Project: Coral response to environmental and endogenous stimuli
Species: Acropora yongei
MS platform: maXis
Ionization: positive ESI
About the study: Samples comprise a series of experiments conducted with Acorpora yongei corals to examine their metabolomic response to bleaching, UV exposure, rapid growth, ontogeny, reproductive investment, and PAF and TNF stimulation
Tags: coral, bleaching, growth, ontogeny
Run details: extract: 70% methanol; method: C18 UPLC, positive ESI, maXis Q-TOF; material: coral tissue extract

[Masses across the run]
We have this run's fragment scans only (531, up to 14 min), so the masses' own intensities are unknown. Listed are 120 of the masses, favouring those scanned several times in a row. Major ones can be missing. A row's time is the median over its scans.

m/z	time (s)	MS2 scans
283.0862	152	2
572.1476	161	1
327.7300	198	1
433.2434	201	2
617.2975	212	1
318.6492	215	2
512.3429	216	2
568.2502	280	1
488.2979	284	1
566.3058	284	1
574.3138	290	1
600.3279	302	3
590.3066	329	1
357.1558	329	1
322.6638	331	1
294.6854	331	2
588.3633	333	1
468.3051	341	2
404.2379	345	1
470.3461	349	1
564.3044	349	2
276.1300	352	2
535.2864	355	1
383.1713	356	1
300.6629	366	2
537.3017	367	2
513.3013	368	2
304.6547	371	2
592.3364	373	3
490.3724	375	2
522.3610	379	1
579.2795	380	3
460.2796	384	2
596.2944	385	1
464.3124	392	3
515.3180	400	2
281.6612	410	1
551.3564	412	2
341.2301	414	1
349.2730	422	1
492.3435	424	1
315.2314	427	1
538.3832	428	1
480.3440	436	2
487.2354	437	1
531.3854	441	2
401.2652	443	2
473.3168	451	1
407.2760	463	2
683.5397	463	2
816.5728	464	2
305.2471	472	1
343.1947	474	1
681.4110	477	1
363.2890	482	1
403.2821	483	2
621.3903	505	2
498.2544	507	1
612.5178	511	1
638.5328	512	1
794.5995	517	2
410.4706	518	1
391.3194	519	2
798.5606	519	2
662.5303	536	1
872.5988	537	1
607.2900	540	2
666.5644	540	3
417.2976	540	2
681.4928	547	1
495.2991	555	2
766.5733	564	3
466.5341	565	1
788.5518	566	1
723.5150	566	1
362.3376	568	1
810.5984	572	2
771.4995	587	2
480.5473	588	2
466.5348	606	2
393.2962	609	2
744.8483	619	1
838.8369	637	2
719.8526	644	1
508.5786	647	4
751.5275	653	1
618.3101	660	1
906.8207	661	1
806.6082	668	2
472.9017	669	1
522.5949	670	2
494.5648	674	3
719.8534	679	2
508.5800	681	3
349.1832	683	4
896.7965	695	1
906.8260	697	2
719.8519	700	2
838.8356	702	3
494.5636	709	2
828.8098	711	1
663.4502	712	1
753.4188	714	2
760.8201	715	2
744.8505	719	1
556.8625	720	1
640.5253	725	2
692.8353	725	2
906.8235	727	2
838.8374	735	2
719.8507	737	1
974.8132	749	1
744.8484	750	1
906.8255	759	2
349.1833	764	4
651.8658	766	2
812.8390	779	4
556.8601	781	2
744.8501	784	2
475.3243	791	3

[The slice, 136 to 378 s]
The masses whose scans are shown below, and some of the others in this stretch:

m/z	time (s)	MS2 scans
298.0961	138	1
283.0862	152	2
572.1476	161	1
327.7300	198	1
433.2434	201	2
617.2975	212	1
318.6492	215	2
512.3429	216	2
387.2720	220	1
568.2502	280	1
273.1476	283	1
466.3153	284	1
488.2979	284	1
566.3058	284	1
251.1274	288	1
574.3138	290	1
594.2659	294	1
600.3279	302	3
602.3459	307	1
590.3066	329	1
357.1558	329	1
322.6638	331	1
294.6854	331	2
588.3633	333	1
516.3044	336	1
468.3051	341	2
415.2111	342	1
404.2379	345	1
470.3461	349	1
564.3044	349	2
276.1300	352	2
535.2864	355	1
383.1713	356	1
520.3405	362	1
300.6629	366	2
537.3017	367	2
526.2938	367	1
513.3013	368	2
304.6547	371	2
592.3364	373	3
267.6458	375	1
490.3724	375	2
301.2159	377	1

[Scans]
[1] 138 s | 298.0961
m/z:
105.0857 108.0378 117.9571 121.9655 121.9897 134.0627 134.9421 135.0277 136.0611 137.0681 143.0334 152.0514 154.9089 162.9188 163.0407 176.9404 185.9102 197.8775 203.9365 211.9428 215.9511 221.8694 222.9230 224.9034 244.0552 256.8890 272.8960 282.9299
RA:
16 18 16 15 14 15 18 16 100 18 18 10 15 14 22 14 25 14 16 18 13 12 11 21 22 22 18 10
Best ion formula, uncertain: C11H16N5O3S+. This scan alone may not settle the call. Much of the strong signal is not assigned to this ion.

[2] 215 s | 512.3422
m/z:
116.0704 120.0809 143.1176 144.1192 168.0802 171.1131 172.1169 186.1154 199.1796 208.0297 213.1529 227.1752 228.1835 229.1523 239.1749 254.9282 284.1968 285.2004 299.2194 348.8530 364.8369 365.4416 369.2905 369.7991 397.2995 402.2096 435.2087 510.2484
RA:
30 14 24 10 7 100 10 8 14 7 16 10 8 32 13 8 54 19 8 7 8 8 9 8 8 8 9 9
Likely formula C25H45N5O6 ([M+H]+, ion C25H46N5O6+). This scan alone may not settle the call.
Peaks:
- 369.2905 = C24H37N2O+
- 299.2194 = C17H31O4+
- 284.1968 = C14H26N3O3+
- 239.1749 = C13H23N2O2+
- 229.1523 = C11H21N2O3+
- 228.1835 = C10H22N5O+
- 227.1752 = C12H23N2O2+
- 199.1796 = C11H23N2O+
- 171.1131 = C8H15N2O2+
- 168.0802 = C12H10N+
- 143.1176 = C7H15N2O+
- 120.0809 = C8H10N+
- 116.0704 = C5H10NO2+

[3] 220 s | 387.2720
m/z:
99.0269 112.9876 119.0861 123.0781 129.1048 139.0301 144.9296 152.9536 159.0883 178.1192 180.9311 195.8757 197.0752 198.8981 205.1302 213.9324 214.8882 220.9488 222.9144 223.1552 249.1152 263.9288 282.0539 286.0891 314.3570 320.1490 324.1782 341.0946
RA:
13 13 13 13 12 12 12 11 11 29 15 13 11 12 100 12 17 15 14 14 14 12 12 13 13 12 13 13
The ion is C20H36N4NaO2+. This scan alone may not settle the call. Much of the strong signal is not assigned to this ion.

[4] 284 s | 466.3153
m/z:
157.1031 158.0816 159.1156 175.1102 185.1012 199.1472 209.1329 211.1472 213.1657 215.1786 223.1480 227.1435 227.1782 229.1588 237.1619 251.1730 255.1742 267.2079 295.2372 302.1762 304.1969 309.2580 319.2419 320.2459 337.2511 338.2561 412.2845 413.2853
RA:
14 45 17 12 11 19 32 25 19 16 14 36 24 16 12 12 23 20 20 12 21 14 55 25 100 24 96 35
Tentatively glycocholic acid, CC(CCC(=O)NCC(=O)O)C1CCC2C3C(O)CC4CC(O)CCC4(C)C3CC(O)C12C (C26H43NO6, [M+H]+). Class: Steroids and steroid derivatives.
Peaks:
- 412.2845 = C26H38NO3+
- 337.2511 = C24H33O+
- 319.2419 = C24H31+
- 309.2580 = C23H33+
- 255.1742 = C18H23O+
- 237.1619 = C18H21+
- 229.1588 = C16H21O+
- 227.1782 = C17H23+
- 227.1435 = C16H19O+
- 223.1480 = C17H19+
- 215.1786 = C16H23+
- 213.1657 = C16H21+
- 211.1472 = C16H19+
- 209.1329 = C16H17+
- 199.1472 = C15H19+
- 175.1102 = C12H15O+
- 159.1156 = C12H15+
- 158.0816 = C7H12NO3+
Possible structures for C26H43NO6 [M+H]+ (probability):
- glycocholic acid, CC(CCC(=O)NCC(=O)O)C1CCC2C3C(O)CC4CC(O)CCC4(C)C3CC(O)C12C: 52%
- CC(CCC(=O)NCC(=O)O)C1CCC2C3(O)CCC4CC(O)CCC4(C)C3CC(O)C12C: 13%
- CC(CCC(=O)NCC(=O)O)C1CCC2C3CC(O)C4CC(O)CCC4(C)C3CC(O)C12C: 3%
- something else: 32%

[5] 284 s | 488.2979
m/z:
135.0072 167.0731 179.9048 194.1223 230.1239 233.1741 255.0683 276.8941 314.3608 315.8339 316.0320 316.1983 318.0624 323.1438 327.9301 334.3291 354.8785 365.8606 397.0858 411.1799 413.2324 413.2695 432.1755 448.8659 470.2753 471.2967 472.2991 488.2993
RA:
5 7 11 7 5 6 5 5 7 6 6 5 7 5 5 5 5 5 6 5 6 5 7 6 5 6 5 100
Appears at about the same time as scan 4, and together they fit one molecule, C26H43NO6, as [M+H]+ there and [M+Na]+ here. The ion is then C26H43NNaO6+.

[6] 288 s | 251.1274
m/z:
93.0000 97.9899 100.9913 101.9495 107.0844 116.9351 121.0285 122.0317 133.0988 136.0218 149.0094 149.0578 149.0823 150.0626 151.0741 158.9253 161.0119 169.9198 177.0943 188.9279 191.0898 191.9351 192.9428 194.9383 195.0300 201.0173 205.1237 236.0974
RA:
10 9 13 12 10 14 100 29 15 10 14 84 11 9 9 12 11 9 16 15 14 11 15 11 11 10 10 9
Best ion formula, uncertain: C14H19O4+. Much of the strong signal is not assigned to this ion.

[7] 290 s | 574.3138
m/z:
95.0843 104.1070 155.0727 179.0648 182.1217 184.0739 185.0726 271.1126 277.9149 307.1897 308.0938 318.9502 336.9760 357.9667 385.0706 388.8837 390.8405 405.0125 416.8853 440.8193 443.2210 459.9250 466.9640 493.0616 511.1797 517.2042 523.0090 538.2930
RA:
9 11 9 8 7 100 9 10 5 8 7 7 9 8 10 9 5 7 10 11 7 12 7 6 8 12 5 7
Best ion formula, uncertain: C28H49NO9P+.
Peaks:
- 538.2930 = C28H45NO7P+
- 443.2210 = C22H36O7P+
- 308.0938 = C18H14NO4+
- 307.1897 = C18H27O4+
- 271.1126 = C20H15O+
- 104.1070 = C5H14NO+
- 95.0843 = C7H11+
Possible structures for C28H50NO10P [M+H-H2O]+ (probability):
- 2-(prostaglandin H2)-glycero-3-phosphocholine, CCCCCC(O)C=CC1C2CC(OO2)C1CC=CCCCC(=O)OC(CO)COP(=O)([O-])OCC[N+](C)(C)C: 7%
- 2-(prostaglandin E2)-glycero-3-phosphocholine, CCCCCC(O)C=CC1C(O)CC(=O)C1CC=CCCCC(=O)OC(CO)COP(=O)([O-])OCC[N+](C)(C)C: 6%
- something else: 87%

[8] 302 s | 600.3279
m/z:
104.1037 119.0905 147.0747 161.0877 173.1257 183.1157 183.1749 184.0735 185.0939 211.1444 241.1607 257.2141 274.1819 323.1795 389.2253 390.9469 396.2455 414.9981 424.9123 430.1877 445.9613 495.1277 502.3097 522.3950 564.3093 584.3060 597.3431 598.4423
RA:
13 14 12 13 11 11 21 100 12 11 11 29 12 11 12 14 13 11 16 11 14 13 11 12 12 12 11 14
Best ion formula, uncertain: C30H51NO9P+.
Peaks:
- 564.3093 = C30H47NO7P+
- 274.1819 = C17H24NO2+
- 241.1607 = C17H21O+
- 211.1444 = C9H24O3P+
- 183.1749 = C12H23O+

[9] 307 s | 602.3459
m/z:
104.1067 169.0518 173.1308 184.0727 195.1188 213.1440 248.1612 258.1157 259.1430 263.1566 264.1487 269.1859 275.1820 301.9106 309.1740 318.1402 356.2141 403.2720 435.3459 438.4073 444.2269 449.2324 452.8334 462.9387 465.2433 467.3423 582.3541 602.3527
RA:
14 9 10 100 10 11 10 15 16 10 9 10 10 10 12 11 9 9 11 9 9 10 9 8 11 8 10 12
A weak lead: PC 22:4;O, C30H52NO9P, [M+H]+.
Peaks:
- 449.2324 = C21H38O8P+
- 435.3459 = C27H47O4+
- 269.1859 = C12H30O4P+
- 259.1430 = C13H24O3P+
- 195.1188 = C15H15+
- 184.0727 = C5H15NO4P+
- 173.1308 = C13H17+
- 104.1067 = C5H14NO+

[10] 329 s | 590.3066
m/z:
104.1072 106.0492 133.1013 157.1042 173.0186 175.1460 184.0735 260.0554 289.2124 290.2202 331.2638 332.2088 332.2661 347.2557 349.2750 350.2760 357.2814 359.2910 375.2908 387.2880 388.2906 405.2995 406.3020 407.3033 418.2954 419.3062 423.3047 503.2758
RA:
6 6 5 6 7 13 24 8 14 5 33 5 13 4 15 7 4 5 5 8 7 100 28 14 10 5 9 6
Likely the lipid PS 22:3 (C28H48NO10P, [M+H]+).
Peaks:
- 503.2758 = C25H44O8P+
- 423.3047 = C25H44O3P+
- 418.2954 = C25H40NO4+
- 405.2995 = C25H41O4+
- 387.2880 = C25H39O3+
- 375.2908 = C24H39O3+
- 359.2910 = C24H39O2+
- 357.2814 = C24H37O2+
- 349.2750 = C22H37O3+
- 347.2557 = C22H35O3+
- 332.2088 = C16H30NO6+
- 331.2638 = C22H35O2+
- 175.1460 = C13H19+
- 133.1013 = C10H13+
- 106.0492 = C3H8NO3+
- 104.1072 = C5H14NO+

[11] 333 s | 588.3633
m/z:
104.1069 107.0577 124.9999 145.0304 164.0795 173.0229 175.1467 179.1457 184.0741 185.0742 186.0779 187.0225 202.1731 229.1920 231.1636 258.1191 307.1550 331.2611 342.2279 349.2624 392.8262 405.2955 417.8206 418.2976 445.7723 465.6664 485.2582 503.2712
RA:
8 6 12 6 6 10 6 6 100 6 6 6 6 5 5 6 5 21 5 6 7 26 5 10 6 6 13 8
Best ion formula, uncertain: C30H55NO8P+.
Peaks:
- 503.2712 = C25H44O8P+
- 418.2976 = C25H40NO4+
- 342.2279 = C18H32NO5+
- 331.2611 = C22H35O2+
- 307.1550 = C17H23O5+
- 175.1467 = C13H19+
- 124.9999 = C2H6O4P+
- 104.1069 = C5H14NO+

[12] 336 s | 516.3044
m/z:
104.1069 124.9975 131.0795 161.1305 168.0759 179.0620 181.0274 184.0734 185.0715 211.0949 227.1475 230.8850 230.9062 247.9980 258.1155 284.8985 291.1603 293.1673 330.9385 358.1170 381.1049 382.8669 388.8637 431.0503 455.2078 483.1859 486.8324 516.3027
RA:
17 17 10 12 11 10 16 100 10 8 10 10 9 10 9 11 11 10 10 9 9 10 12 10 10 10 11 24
A weak lead: LPC 18:4, C26H46NO7P, [M+H]+.
Peaks:
- 516.3027 = C26H47NO7P+ precursor
- 291.1603 = C17H23O4+
- 247.9980 = C7H7NO7P+
- 211.0949 = C11H15O4+
- 184.0734 = C5H15NO4P+
- 104.1069 = C5H14NO+

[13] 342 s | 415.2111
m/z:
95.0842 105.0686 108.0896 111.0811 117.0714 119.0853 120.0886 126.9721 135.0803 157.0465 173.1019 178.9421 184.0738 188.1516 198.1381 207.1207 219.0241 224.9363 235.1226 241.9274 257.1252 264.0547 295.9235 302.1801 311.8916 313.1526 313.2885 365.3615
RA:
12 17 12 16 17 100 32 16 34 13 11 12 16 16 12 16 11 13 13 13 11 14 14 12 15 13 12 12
Best ion formula, uncertain: C22H32NaO6+.
Peaks:
- 207.1207 = C9H19O5+
- 157.0465 = C5H10NaO4+
- 135.0803 = C9H11O+
- 119.0853 = C9H11+
- 117.0714 = C9H9+
- 111.0811 = C7H11O+
Possible structures for C22H32O6 [M+Na]+ (probability):
- CC(=O)OC1(C)C(OC(=O)C2(C)OC2C)CCC2(C)CC(=O)C(=C(C)C)CC21: 21%
- something else: 79%

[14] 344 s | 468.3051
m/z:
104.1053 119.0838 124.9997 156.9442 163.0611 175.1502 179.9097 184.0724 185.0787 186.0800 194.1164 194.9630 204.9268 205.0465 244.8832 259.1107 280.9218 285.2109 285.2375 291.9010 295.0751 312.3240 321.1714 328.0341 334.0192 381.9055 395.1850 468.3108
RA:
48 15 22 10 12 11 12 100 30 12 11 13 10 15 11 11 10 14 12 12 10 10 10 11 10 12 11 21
Best ion formula, uncertain: C22H47NO7P+. Class: Glycerophospholipids.
Peaks:
- 468.3108 = C22H47NO7P+ precursor
- 312.3240 = C20H42NO+
- 205.0465 = C4H14O7P+
- 194.1164 = C11H16NO2+
- 185.0787 = C9H13O4+
- 184.0724 = C5H15NO4P+
- 124.9997 = C2H6O4P+
- 119.0838 = C9H11+
- 104.1053 = C5H14NO+

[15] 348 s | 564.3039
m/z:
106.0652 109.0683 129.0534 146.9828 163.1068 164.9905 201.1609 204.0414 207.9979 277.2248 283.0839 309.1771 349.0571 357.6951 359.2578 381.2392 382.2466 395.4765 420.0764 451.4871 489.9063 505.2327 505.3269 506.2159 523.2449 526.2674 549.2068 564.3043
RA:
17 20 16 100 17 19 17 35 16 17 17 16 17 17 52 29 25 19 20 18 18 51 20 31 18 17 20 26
Likely the lipid LPC 20:5 (C28H48NO7P, [M+Na]+). This scan alone may not settle the call.
Peaks:
- 564.3043 = C28H48NNaO7P+ precursor
- 505.2327 = C25H39NaO7P+
- 207.9979 = C3H8NNaO6P+
- 106.0652 = C7H8N+

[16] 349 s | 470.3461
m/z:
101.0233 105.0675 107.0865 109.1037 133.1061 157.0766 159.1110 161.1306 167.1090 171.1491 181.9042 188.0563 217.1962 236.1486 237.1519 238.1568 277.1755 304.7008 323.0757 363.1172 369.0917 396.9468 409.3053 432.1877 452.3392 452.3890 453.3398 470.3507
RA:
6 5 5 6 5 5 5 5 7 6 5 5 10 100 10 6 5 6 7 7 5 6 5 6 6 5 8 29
Best ion formula, uncertain: C26H48NO6+.
Peaks:
- 470.3507 = C26H48NO6+ precursor
- 452.3392 = C26H46NO5+
- 236.1486 = C10H22NO5+
- 217.1962 = C16H25+
- 188.0563 = C7H10NO5+
- 161.1306 = C12H17+
- 107.0865 = C8H11+
- 101.0233 = C4H5O3+

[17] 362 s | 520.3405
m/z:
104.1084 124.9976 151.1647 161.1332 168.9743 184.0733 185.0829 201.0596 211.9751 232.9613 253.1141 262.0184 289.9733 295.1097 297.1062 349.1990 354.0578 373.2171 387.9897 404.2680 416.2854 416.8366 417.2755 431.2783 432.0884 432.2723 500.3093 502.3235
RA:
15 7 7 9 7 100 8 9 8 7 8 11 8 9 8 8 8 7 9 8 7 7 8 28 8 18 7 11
A weak lead: LPC 18:2, C26H50NO7P, [M+H]+.
Peaks:
- 502.3235 = C26H49NO6P+
- 417.2755 = C22H42O5P+
- 373.2171 = C19H34O5P+
- 297.1062 = C11H22O7P+
- 184.0733 = C5H15NO4P+
- 161.1332 = C12H17+
- 104.1084 = C5H14NO+

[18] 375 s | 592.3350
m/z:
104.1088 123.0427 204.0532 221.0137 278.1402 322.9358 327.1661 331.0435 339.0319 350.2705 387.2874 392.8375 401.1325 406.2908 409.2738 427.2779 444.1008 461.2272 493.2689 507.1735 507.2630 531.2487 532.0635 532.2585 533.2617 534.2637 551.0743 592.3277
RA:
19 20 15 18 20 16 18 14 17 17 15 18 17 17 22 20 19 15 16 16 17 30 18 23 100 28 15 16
A weak lead: LPC 22:5, C30H52NO7P, [M+Na]+. This scan alone may not settle the call.
Peaks:
- 533.2617 = C27H43NaO7P+
- 278.1402 = C15H20NO4+
- 104.1088 = C5H14NO+

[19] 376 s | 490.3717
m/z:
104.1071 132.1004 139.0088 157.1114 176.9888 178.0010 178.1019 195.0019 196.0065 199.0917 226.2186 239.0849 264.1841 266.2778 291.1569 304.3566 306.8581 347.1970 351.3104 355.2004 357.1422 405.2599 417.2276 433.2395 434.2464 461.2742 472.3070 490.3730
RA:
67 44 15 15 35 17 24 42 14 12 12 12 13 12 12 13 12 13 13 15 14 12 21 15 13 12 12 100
The ion is C26H52NO7+. This scan alone may not settle the call.

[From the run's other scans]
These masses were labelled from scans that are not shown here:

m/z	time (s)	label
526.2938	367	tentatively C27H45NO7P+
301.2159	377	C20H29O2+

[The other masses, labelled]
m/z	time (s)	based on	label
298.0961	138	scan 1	tentatively C11H16N5O3S+ (the spectrum may be mixed)
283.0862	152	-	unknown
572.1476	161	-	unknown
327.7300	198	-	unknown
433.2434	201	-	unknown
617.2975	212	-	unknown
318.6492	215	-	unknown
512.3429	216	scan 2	probably C25H45N5O6 [M+H]+
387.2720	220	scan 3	probably C20H36N4NaO2+ (the spectrum may be mixed)
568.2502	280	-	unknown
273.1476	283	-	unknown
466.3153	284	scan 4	tentatively glycocholic acid, C26H43NO6 [M+H]+
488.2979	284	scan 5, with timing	probably [M+Na]+ of the molecule that gives 466.3153 (tentatively glycocholic acid)
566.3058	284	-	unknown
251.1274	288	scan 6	tentatively C14H19O4+ (the spectrum may be mixed)
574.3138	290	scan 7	tentatively C28H49NO9P+
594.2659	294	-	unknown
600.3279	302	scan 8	tentatively C30H51NO9P+
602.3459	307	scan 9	tentatively PC 22:4;O, C30H52NO9P [M+H]+
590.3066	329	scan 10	likely PS 22:3, C28H48NO10P [M+H]+
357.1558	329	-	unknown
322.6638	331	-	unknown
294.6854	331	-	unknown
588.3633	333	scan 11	tentatively C30H55NO8P+
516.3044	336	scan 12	tentatively LPC 18:4, C26H46NO7P [M+H]+
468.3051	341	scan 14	tentatively C22H47NO7P+
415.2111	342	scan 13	tentatively C22H32NaO6+
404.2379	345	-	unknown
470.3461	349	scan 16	tentatively C26H48NO6+
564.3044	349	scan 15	likely LPC 20:5, C28H48NO7P [M+Na]+
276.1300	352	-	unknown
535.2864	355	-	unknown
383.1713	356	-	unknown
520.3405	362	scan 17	tentatively LPC 18:2, C26H50NO7P [M+H]+
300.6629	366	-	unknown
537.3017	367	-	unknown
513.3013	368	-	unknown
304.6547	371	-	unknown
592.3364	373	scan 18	tentatively LPC 22:5, C30H52NO7P [M+Na]+
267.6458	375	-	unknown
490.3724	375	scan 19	probably C26H52NO7+

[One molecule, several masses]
- At 284 s, 2 masses probably come from one molecule, tentatively glycocholic acid (C26H43NO6): 466.3153 [M+H]+ and 488.2979 [M+Na]+.